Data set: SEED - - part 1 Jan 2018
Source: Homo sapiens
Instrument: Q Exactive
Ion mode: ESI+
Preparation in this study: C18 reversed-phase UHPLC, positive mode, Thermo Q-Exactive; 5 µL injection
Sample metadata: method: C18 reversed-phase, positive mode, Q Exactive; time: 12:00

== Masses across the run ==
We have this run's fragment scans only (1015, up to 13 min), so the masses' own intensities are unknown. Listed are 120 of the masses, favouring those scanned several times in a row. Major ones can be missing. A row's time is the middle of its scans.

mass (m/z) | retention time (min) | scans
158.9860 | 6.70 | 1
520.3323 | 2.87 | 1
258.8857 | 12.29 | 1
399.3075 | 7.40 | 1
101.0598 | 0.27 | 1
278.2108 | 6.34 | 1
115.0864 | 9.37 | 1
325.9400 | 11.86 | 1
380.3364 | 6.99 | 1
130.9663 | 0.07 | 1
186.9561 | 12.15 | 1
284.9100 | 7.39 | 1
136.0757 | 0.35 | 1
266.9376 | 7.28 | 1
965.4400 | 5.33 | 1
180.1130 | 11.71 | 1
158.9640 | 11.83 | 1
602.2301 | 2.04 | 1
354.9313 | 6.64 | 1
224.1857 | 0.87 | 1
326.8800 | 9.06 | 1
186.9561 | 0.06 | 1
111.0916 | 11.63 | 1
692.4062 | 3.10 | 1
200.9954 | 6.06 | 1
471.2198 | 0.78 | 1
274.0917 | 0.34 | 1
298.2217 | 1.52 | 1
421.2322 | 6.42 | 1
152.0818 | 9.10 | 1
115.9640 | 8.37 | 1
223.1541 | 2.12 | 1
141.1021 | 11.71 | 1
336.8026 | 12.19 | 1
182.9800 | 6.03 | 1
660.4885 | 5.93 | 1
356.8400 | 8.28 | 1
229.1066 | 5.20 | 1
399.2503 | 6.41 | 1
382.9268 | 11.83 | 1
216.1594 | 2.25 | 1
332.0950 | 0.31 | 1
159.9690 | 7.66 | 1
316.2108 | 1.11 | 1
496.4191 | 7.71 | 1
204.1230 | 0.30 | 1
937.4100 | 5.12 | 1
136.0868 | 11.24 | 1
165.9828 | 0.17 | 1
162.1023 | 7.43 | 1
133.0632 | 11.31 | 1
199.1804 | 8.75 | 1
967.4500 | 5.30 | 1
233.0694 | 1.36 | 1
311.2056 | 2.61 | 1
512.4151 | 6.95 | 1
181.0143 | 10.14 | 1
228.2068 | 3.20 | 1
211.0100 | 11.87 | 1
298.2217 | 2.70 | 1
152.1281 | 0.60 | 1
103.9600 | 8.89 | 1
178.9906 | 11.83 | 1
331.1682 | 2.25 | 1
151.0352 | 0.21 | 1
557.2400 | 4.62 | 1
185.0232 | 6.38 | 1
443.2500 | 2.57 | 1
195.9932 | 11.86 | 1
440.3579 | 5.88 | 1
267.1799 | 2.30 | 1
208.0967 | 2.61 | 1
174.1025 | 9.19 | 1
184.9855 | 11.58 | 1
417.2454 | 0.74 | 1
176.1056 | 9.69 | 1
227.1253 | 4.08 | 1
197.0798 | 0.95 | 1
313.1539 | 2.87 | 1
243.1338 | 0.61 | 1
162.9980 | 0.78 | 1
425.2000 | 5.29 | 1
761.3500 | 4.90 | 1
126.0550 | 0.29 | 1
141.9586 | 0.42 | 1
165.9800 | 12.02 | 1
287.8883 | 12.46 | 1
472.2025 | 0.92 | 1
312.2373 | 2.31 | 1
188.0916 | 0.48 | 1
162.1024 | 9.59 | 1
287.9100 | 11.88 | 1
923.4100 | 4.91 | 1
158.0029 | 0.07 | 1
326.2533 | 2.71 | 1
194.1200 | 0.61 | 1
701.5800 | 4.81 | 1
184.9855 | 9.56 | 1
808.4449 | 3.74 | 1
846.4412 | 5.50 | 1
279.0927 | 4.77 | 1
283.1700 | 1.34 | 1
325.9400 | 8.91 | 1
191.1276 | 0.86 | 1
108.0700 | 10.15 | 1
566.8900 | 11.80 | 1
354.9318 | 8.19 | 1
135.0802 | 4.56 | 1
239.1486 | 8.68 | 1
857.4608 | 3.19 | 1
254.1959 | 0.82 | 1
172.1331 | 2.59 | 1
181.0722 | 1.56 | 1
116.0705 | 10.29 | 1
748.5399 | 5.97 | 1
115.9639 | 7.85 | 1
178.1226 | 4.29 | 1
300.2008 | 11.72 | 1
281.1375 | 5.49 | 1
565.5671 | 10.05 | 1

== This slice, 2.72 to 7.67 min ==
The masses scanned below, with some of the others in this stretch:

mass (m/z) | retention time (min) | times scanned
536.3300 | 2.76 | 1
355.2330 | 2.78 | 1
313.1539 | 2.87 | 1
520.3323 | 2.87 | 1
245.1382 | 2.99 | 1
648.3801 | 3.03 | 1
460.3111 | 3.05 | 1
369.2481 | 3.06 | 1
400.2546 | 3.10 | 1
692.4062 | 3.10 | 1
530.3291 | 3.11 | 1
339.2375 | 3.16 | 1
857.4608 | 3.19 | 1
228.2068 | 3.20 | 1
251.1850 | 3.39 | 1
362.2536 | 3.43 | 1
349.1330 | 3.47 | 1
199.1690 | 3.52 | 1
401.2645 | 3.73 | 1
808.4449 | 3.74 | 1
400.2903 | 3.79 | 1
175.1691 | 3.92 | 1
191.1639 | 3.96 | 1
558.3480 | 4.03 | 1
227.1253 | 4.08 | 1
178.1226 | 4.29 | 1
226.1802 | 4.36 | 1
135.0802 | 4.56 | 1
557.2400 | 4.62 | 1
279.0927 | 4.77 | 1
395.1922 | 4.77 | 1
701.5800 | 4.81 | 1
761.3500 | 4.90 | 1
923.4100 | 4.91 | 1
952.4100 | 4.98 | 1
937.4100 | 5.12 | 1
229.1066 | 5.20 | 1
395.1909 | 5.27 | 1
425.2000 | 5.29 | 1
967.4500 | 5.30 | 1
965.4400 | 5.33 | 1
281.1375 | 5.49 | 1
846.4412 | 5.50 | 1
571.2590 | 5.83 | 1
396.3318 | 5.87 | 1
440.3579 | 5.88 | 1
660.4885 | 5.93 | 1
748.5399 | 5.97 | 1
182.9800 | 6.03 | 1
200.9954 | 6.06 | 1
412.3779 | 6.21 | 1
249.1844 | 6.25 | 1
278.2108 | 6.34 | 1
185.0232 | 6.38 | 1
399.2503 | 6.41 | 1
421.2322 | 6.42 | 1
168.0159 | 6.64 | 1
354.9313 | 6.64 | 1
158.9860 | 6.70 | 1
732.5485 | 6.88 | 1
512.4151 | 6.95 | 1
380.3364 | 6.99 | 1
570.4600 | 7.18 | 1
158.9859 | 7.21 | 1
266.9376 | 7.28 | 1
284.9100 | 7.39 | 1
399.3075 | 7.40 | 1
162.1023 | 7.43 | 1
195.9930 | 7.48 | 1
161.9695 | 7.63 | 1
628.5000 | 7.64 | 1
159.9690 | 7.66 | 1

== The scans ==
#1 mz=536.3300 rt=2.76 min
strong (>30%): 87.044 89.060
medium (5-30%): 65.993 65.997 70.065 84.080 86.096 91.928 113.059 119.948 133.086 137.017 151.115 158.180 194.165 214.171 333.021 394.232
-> Best ion formula, uncertain: C22H50NO13+.
Annotated peaks: 87.044 = C4H7O2+; 89.060 = C4H9O2+; 113.059 = C6H9O2+; 133.086 = C6H13O3+

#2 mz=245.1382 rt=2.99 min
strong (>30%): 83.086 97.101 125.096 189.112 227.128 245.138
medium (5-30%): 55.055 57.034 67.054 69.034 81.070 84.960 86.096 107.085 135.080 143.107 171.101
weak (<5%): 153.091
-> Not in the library, but it fragments like Diethyl 2-methyl-3-oxosuccinate (CCOC(=O)C(=O)C(C)C(=O)OCC) offset by +42.0470 = +C3H6. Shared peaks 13, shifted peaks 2. Ion C12H21O5+, neutral C12H20O5. The scaffold is a hypothesis.
Annotated peaks: 55.055 = C4H7+; 57.034 = C3H5O+; 67.054 = C5H7+; 69.034 = C4H5O+; 81.070 = C6H9+; 83.086 = C6H11+; 97.101 = C7H13+; 107.085 = C8H11+; 125.096 = C8H13O+; 135.080 = C9H11O+; 153.091 = C9H13O2+ (C3H8O3 lost); 171.101 = C9H15O3+ (C3H6O2 lost); 189.112 = C9H17O4+ (C3H4O lost); 245.138 = C12H21O5+ precursor

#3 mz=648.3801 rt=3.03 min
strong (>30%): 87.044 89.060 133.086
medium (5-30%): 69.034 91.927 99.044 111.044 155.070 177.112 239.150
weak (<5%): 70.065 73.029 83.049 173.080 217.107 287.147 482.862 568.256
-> Likely formula C28H54O15 ([M+NH4]+, ion C28H58NO15+).
Possible structures for C28H54O15 [M+NH4]+ (probability): OCCOCCOCCOCCOCCOCCOC1COC2C(OCCOCCOCCOCCOCCO)COC12 (in silico) (0.14); something else (0.86)
Annotated peaks: 69.034 = C4H5O+; 87.044 = C4H7O2+; 89.060 = C4H9O2+; 99.044 = C5H7O2+; 111.044 = C6H7O2+; 133.086 = C6H13O3+; 155.070 = C8H11O3+; 173.080 = C8H13O4+; 177.112 = C8H17O4+; 217.107 = C10H17O5+

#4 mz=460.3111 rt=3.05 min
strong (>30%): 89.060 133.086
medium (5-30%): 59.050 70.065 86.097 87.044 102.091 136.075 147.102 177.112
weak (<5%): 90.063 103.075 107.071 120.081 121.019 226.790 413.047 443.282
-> Likely formula C20H42O10 ([M+NH4]+, ion C20H46NO10+). Likely class: Organooxygen compounds.
Possible structures for C20H42O10 [M+NH4]+ (probability): CC(O)COC(C)COCCOCCOCCOCCOCCOCCOCCO (in silico) (0.09); CC(CO)OCC(C)OCCOCCOCCOCCOCCOCCOCCO (in silico) (0.06); something else (0.85)
Annotated peaks: 59.050 = C3H7O+; 87.044 = C4H7O2+; 89.060 = C4H9O2+; 133.086 = C6H13O3+; 147.102 = C7H15O3+; 177.112 = C8H17O4+

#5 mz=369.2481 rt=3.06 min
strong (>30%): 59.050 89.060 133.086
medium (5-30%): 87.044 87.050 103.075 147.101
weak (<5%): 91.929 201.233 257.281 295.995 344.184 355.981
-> Likely formula C17H36O8 ([M+H]+, ion C17H37O8+). Likely class: Organooxygen compounds.
Annotated peaks: 59.050 = C3H7O+; 87.044 = C4H7O2+; 89.060 = C4H9O2+; 103.075 = C5H11O2+; 133.086 = C6H13O3+; 147.101 = C7H15O3+

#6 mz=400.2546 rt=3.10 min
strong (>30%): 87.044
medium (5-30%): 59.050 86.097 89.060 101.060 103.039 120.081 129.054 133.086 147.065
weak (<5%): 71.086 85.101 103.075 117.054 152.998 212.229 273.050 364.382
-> Likely formula C17H34O9 ([M+NH4]+, ion C17H38NO9+).
Possible structures for C17H34O9 [M+NH4]+ (probability): COCCOCCOCCOCCOCCOCCOCCC(=O)OC (0.16); CCOC(=O)CCOCCOCCOCCOCCOCCOCCO (0.12); something else (0.72)
Annotated peaks: 59.050 = C3H7O+; 71.086 = C5H11+; 87.044 = C4H7O2+; 89.060 = C4H9O2+; 101.060 = C5H9O2+; 103.039 = C4H7O3+; 129.054 = C6H9O3+; 133.086 = C6H13O3+; 147.065 = C6H11O4+

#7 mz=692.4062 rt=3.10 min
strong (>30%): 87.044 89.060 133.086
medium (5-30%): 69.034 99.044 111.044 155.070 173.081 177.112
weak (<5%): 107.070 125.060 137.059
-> Likely formula C30H58O16 ([M+NH4]+, ion C30H62NO16+).
Annotated peaks: 69.034 = C4H5O+; 87.044 = C4H7O2+; 89.060 = C4H9O2+; 99.044 = C5H7O2+; 111.044 = C6H7O2+; 133.086 = C6H13O3+; 155.070 = C8H11O3+; 173.081 = C8H13O4+; 177.112 = C8H17O4+

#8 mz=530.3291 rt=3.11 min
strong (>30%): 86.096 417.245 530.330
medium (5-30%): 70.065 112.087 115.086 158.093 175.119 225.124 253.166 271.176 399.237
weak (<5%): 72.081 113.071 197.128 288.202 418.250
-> Likely formula C23H43N7O7 ([M+H]+, ion C23H44N7O7+).
Annotated peaks: 70.065 = C4H8N+; 86.096 = C5H12N+; 112.087 = C5H10N3+; 115.086 = C5H11N2O+; 158.093 = C6H12N3O2+; 175.119 = C6H15N4O2+; 197.128 = C10H17N2O2+; 225.124 = C11H17N2O3+; 253.166 = C12H21N4O2+; 271.176 = C12H23N4O3+; 417.245 = C17H33N6O6+; 530.330 = C23H44N7O7+ precursor

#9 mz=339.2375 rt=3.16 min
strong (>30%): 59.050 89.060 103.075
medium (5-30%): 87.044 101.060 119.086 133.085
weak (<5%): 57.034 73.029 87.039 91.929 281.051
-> Likely formula C16H34O7 ([M+H]+, ion C16H35O7+). Likely class: Organooxygen compounds.
Annotated peaks: 59.050 = C3H7O+; 73.029 = C3H5O2+; 87.044 = C4H7O2+; 89.060 = C4H9O2+; 101.060 = C5H9O2+; 103.075 = C5H11O2+; 119.086 = C9H11+; 133.085 = C6H13O3+

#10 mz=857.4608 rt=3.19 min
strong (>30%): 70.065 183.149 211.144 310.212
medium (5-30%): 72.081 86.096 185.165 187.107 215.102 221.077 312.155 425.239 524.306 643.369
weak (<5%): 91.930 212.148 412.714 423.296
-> Likely formula C38H64N8O14 ([M+H]+, ion C38H65N8O14+).
Annotated peaks: 70.065 = C4H8N+; 72.081 = C4H10N+; 86.096 = C5H12N+; 183.149 = C10H19N2O+; 185.165 = C10H21N2O+; 187.107 = C8H15N2O3+; 211.144 = C11H19N2O2+; 215.102 = C9H15N2O4+; 221.077 = C7H13N2O6+; 310.212 = C16H28N3O3+; 312.155 = C14H22N3O5+

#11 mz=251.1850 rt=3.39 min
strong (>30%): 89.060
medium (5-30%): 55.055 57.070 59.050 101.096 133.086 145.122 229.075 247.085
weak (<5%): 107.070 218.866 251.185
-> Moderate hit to Tetraethyleneglycol monobutyl ether, C(COCCOCCOCCO)OCCCC; C12H26O5 as [M+H]+. The formula is firmer than the structure.
Annotated peaks: 55.055 = C4H7+; 57.070 = C4H9+; 59.050 = C3H7O+; 89.060 = C4H9O2+; 101.096 = C6H13O+; 107.070 = C4H11O3+; 133.086 = C6H13O3+; 145.122 = C8H17O2+; 251.185 = C12H27O5+ precursor

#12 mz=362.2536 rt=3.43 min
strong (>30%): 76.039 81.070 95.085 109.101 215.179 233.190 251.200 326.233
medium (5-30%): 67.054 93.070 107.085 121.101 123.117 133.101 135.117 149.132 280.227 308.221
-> Likely formula C18H35NO6 ([M+H]+, ion C18H36NO6+). Likely class: Carboxylic acids and derivatives.
Possible structures for C18H35NO6 [M+H]+ (probability): O=C(O)CNC(=O)CCCCCCCC(O)C(O)CCCCCCO (in silico) (0.16); something else (0.84)
Annotated peaks: 67.054 = C5H7+; 76.039 = C2H6NO2+; 81.070 = C6H9+; 93.070 = C7H9+; 95.085 = C7H11+; 107.085 = C8H11+; 109.101 = C8H13+; 121.101 = C9H13+; 123.117 = C9H15+; 133.101 = C10H13+; 135.117 = C10H15+; 149.132 = C11H17+; 215.179 = C16H23+; 233.190 = C16H25O+; 251.200 = C16H27O2+; 280.227 = C17H30NO2+; 308.221 = C18H30NO3+ (3 H2O lost); 326.233 = C18H32NO4+ (2 H2O lost)

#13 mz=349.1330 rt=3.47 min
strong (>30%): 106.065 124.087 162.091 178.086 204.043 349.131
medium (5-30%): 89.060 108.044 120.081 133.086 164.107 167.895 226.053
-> [M+H]+ of C16H20N4O3S; a weak lead is Cc1cc(C)nc(NS(=O)(=O)c2ccc(NC(=O)C(C)C)cc2)n1 or something close to it. Likely class: Benzene and substituted derivatives.
Annotated peaks: 106.065 = C7H8N+; 108.044 = C6H6NO+; 120.081 = C8H10N+; 124.087 = C6H10N3+; 162.091 = C10H12NO+; 164.107 = C10H14NO+; 178.086 = C10H12NO2+; 204.043 = C6H10N3O3S+; 226.053 = C10H12NO3S+; 349.131 = C16H21N4O3S+ precursor

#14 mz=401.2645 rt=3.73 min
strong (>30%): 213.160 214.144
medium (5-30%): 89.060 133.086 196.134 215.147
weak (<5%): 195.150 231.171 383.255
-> Likely formula C20H36N2O6 ([M+H]+, ion C20H37N2O6+). Likely class: Fatty Acyls.
Possible structures for C20H36N2O6 [M+H]+ (probability): 9-[2-(8-carboxyoctanoylamino)ethylamino]-9-oxononanoic acid, O=C(O)CCCCCCCC(=O)NCCNC(=O)CCCCCCCC(=O)O (0.50); something else (0.50)
Annotated peaks: 89.060 = C4H9O2+; 133.086 = C6H13O3+; 195.150 = C11H19N2O+; 196.134 = C11H18NO2+; 213.160 = C11H21N2O2+; 214.144 = C11H20NO3+; 383.255 = C20H35N2O5+ (H2O lost)

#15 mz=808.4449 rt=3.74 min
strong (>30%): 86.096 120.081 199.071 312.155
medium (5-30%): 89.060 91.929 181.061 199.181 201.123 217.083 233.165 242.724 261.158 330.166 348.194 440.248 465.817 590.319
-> Likely formula C38H61N7O12 ([M+H]+, ion C38H62N7O12+). Likely class: Polypeptides.
Annotated peaks: 86.096 = C5H12N+; 89.060 = C4H9O2+; 120.081 = C8H10N+; 181.061 = C8H9N2O3+; 199.071 = C8H11N2O4+; 199.181 = C11H23N2O+; 201.123 = C9H17N2O3+; 217.083 = C9H9N6O+; 233.165 = C14H21N2O+; 261.158 = C13H19N5O+•; 312.155 = C14H22N3O5+

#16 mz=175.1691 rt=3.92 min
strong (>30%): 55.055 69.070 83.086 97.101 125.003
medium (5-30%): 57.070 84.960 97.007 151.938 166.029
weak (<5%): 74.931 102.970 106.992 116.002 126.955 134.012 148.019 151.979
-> Likely formula C10H22O2 ([M+H]+, ion C10H23O2+). Likely class: Fatty Acyls.
Possible structures for C10H22O2 [M+H]+ (probability): 1,10-Decanediol, OCCCCCCCCCCO (0.07); 3,7-dimethyloctane-1,7-diol, CC(CCO)CCCC(C)(C)O (0.04); something else (0.89)
Annotated peaks: 55.055 = C4H7+; 57.070 = C4H9+; 69.070 = C5H9+; 83.086 = C6H11+; 97.101 = C7H13+

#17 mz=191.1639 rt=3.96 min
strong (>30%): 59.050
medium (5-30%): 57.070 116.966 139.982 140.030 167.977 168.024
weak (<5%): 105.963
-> Likely formula C10H22O3 ([M+H]+, ion C10H23O3+). Likely class: Organooxygen compounds.
Possible structures for C10H22O3 [M+H]+ (probability): 1-(1-butoxypropan-2-yloxy)propan-2-ol, CCCCOCC(C)OCC(C)O (0.21); 3-(3-butoxypropoxy)propan-1-ol, CCCCOCCCOCCCO (in silico) (0.05); 2-(2-butoxypropoxy)propan-1-ol, CCCCOC(C)COC(C)CO (0.04); something else (0.70)
Annotated peaks: 57.070 = C4H9+; 59.050 = C3H7O+

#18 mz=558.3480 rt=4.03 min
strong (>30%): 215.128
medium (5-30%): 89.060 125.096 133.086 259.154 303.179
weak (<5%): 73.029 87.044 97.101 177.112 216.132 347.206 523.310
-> Likely formula C25H48O12 ([M+NH4]+, ion C25H52NO12+).
Possible structures for C25H48O12 [M+NH4]+ (probability): O=C(O)CCCCCCCC(=O)OCCOCCOCCOCCOCCOCCOCCOCCO (in silico) (0.13); O=C(CCCCCCCC(=O)OCCOCCOCCOCCO)OCCOCCOCCOCCO (in silico) (0.09); something else (0.78)
Annotated peaks: 87.044 = C4H7O2+; 89.060 = C4H9O2+; 97.101 = C7H13+; 125.096 = C8H13O+; 133.086 = C6H13O3+; 177.112 = C8H17O4+; 215.128 = C11H19O4+; 259.154 = C13H23O5+; 303.179 = C15H27O6+; 523.310 = C25H47O11+ (H2O + NH3 lost)

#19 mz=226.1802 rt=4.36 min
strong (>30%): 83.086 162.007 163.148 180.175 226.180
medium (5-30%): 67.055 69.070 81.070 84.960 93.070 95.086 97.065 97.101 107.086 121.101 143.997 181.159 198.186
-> Ion formula C13H24NO2+; adduct and structure open.
Annotated peaks: 67.055 = C5H7+; 69.070 = C5H9+; 81.070 = C6H9+; 83.086 = C6H11+; 93.070 = C7H9+; 95.086 = C7H11+; 97.065 = C6H9O+; 97.101 = C7H13+; 107.086 = C8H11+; 121.101 = C9H13+; 163.148 = C12H19+ (CH5NO2 lost); 180.175 = C12H22N+ (CH2O2 lost); 181.159 = C12H21O+ (CH3NO lost); 198.186 = C12H24NO+ (CO lost); 226.180 = C13H24NO2+ precursor

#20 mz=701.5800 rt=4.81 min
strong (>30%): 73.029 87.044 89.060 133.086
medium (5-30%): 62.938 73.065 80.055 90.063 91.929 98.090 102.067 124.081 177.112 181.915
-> Small ions: 133.086 C6H13O3+, 89.060 C4H9O2+, 87.044 C4H7O2+, 73.065 C4H9O+, 73.029 C3H5O2+. Commonly read as 133.086 (polyethylene glycol unit), 89.060 (polyethylene glycol unit), though other structures fit.

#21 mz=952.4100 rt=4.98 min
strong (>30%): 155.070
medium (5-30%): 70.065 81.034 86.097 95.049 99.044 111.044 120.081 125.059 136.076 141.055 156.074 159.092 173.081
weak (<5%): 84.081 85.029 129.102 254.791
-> Small ions: 159.092 C10H11N2+, 155.070 C8H11O3+, 141.055 C7H9O3+, 136.076 C8H10NO+, 120.081 C8H10N+, 111.044 C6H7O2+, 99.044 C5H7O2+, 95.049 C6H7O+, 86.097 C5H12N+, 81.034 C5H5O+, 70.065 C4H8N+. Commonly read as 86.097 (leucine or isoleucine immonium), though other structures fit.

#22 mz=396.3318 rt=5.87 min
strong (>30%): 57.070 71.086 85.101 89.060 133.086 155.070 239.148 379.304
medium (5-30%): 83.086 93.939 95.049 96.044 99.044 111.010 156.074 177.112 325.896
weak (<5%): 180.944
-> Likely formula C20H42O6 ([M+NH4]+, ion C20H46NO6+). Likely class: Organooxygen compounds.
Possible structures for C20H42O6 [M+NH4]+ (probability): 2-[2-[2-[2-(2-decoxyethoxy)ethoxy]ethoxy]ethoxy]ethanol, CCCCCCCCCCOCCOCCOCCOCCOCCO (0.52); CCCCC(C)CCCCOCCOCCOCCOCCOCCO (0.06); CCCCCCC(C)CCOCCOCCOCCOCCOCCO (0.05); CC(C)CCCCCCCOCCOCCOCCOCCOCCO (0.04); CCCCCC(C)CCCOCCOCCOCCOCCOCCO (0.04); something else (0.29)
Annotated peaks: 57.070 = C4H9+; 71.086 = C5H11+; 83.086 = C6H11+; 85.101 = C6H13+; 89.060 = C4H9O2+; 95.049 = C6H7O+; 99.044 = C5H7O2+; 133.086 = C6H13O3+; 155.070 = C8H11O3+; 177.112 = C8H17O4+; 239.148 = C10H23O6+

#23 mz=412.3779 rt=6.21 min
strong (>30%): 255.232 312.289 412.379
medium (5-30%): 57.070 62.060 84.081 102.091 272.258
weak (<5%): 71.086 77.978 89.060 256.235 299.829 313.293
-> Likely formula C25H49NO3 ([M+H]+, ion C25H50NO3+). Likely class: Fatty Acyls.
Possible structures for C25H49NO3 [M+H]+ (probability): CCCCCCCCCCCCCC(=O)OCCN1C(C)(C)CC(O)CC1(C)C (in silico) (0.18); something else (0.82)
Annotated peaks: 57.070 = C4H9+; 62.060 = C2H8NO+; 71.086 = C5H11+; 84.081 = C5H10N+; 102.091 = C5H12NO+; 255.232 = C16H31O2+; 272.258 = C16H34NO2+; 312.289 = C19H38NO2+; 412.379 = C25H50NO3+ precursor

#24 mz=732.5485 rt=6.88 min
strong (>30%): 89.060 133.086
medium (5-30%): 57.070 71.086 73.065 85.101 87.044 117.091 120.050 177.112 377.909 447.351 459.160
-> [M+NH4]+ of C36H74O13; a weak lead is CCCCCCCCCCCCOCCOCCOCCOCCOCCOCCOCCOCCOCCOCCOCCOCCO or something close to it. Likely class: Organooxygen compounds.
Annotated peaks: 57.070 = C4H9+; 71.086 = C5H11+; 73.065 = C4H9O+; 85.101 = C6H13+; 87.044 = C4H7O2+; 89.060 = C4H9O2+; 117.091 = C6H13O2+; 133.086 = C6H13O3+; 177.112 = C8H17O4+

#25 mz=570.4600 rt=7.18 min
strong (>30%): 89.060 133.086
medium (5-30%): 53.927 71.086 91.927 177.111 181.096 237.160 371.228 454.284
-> Likely formula C29H60O9 ([M+NH4]+, ion C29H64NO9+). Likely class: Organooxygen compounds.
Possible structures for C29H60O9 [M+NH4]+ (probability): CCCCCCCCCCCC(C)OCCOCCOCCOCCOCCOCCOCCOCCO (0.26); CCCCCCCCCCCCCOCCOCCOCCOCCOCCOCCOCCOCCO (0.14); CCCCCCCCCCC(CC)OCCOCCOCCOCCOCCOCCOCCOCCO (in silico) (0.04); CCCCCCC(CCCCCC)OCCOCCOCCOCCOCCOCCOCCOCCO (in silico) (0.03); something else (0.53)
Annotated peaks: 71.086 = C5H11+; 89.060 = C4H9O2+; 133.086 = C6H13O3+; 177.111 = C8H17O4+; 371.228 = C16H35O9+

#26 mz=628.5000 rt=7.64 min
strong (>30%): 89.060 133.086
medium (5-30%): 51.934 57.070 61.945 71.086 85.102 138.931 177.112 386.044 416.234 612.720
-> Likely formula C32H66O10 ([M+NH4]+, ion C32H70NO10+). Likely class: Organooxygen compounds.
Possible structures for C32H66O10 [M+NH4]+ (probability): CCCCCCCCCCCCCCOCCOCCOCCOCCOCCOCCOCCOCCOCCO (0.50); something else (0.50)
Annotated peaks: 57.070 = C4H9+; 71.086 = C5H11+; 85.102 = C6H13+; 89.060 = C4H9O2+; 133.086 = C6H13O3+; 177.112 = C8H17O4+

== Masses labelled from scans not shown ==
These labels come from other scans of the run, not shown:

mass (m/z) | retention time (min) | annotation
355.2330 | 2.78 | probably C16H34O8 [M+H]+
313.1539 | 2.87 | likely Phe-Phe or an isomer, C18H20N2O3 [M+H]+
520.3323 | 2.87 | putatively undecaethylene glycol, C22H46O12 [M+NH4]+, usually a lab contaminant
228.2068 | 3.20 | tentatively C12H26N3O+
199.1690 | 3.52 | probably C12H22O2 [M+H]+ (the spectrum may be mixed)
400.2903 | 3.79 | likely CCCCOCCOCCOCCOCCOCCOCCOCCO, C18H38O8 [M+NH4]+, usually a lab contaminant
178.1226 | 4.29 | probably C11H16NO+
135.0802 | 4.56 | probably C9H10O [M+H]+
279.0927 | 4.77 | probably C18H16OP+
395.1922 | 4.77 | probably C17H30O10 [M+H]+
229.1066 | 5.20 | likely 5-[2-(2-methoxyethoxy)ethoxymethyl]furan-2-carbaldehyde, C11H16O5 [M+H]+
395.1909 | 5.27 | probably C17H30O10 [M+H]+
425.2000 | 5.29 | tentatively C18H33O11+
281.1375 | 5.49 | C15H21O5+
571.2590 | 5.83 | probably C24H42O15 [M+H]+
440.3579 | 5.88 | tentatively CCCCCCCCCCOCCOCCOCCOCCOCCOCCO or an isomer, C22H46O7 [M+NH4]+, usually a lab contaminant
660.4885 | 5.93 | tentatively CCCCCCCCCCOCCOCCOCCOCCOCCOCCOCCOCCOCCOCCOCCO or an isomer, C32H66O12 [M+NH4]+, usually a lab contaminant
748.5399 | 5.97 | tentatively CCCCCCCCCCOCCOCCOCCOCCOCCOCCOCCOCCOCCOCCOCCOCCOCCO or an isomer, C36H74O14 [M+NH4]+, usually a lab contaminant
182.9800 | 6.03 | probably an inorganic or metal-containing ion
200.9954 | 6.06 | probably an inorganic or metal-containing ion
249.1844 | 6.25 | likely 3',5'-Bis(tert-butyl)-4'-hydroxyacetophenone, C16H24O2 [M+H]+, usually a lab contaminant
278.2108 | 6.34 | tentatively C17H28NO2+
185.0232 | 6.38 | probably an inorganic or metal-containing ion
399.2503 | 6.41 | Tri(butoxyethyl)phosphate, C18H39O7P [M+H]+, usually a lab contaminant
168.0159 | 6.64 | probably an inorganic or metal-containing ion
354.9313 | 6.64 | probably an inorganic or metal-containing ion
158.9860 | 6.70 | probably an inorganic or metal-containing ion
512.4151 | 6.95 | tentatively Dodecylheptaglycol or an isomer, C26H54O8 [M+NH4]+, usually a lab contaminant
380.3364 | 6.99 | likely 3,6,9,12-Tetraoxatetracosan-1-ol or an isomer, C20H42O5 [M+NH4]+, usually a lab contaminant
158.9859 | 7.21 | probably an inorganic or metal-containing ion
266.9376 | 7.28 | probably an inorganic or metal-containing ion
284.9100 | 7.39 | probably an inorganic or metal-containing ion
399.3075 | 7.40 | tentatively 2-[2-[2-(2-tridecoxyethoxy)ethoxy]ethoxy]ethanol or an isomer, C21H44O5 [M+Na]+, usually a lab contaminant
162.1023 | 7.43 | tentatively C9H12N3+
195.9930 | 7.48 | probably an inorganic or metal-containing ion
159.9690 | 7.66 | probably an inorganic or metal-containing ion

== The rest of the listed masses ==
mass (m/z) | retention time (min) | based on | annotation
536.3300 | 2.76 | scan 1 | tentatively C22H50NO13+
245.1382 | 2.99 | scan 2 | C12H21O5+
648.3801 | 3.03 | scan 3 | probably C28H54O15 [M+NH4]+
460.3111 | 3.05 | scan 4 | probably C20H42O10 [M+NH4]+
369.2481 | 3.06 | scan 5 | probably C17H36O8 [M+H]+
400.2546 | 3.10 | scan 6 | probably C17H34O9 [M+NH4]+
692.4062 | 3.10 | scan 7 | probably C30H58O16 [M+NH4]+
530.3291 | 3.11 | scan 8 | probably C23H43N7O7 [M+H]+
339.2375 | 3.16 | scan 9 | probably C16H34O7 [M+H]+
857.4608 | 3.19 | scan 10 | probably C38H64N8O14 [M+H]+
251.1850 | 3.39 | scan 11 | tentatively Tetraethyleneglycol monobutyl ether or an isomer, C12H26O5 [M+H]+, usually a lab contaminant
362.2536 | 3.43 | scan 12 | probably C18H35NO6 [M+H]+
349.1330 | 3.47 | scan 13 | tentatively Cc1cc(C)nc(NS(=O)(=O)c2ccc(NC(=O)C(C)C)cc2)n1 or an isomer, C16H20N4O3S [M+H]+
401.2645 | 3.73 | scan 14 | probably C20H36N2O6 [M+H]+
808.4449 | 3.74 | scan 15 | probably C38H61N7O12 [M+H]+
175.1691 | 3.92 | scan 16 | probably C10H22O2 [M+H]+
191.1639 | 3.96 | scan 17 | probably C10H22O3 [M+H]+
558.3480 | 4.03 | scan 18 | probably C25H48O12 [M+NH4]+
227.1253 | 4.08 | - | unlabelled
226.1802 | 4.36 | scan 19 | C13H24NO2+
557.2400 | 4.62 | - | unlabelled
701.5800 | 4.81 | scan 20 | unlabelled
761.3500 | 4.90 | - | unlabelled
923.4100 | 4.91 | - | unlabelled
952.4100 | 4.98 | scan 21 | unlabelled
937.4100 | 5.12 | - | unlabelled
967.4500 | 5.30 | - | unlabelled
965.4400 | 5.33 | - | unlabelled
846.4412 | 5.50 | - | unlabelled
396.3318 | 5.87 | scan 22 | probably C20H42O6 [M+NH4]+, in a PEG-type series, so probably a contaminant
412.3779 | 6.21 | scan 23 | probably C25H49NO3 [M+H]+
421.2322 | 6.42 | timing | probably [M+Na]+ of the molecule that gives 399.2503 (Tri(butoxyethyl)phosphate), usually a lab contaminant
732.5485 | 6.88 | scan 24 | tentatively CCCCCCCCCCCCOCCOCCOCCOCCOCCOCCOCCOCCOCCOCCOCCOCCO or an isomer, C36H74O13 [M+NH4]+, usually a lab contaminant
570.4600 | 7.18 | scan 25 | probably C29H60O9 [M+NH4]+
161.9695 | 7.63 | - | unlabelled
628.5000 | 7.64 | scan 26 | probably C32H66O10 [M+NH4]+

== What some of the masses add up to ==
- At 6.41 min, 2 masses probably come from one molecule, Tri(butoxyethyl)phosphate (C18H39O7P), usually a lab contaminant: 399.2503 [M+H]+ and 421.2322 [M+Na]+.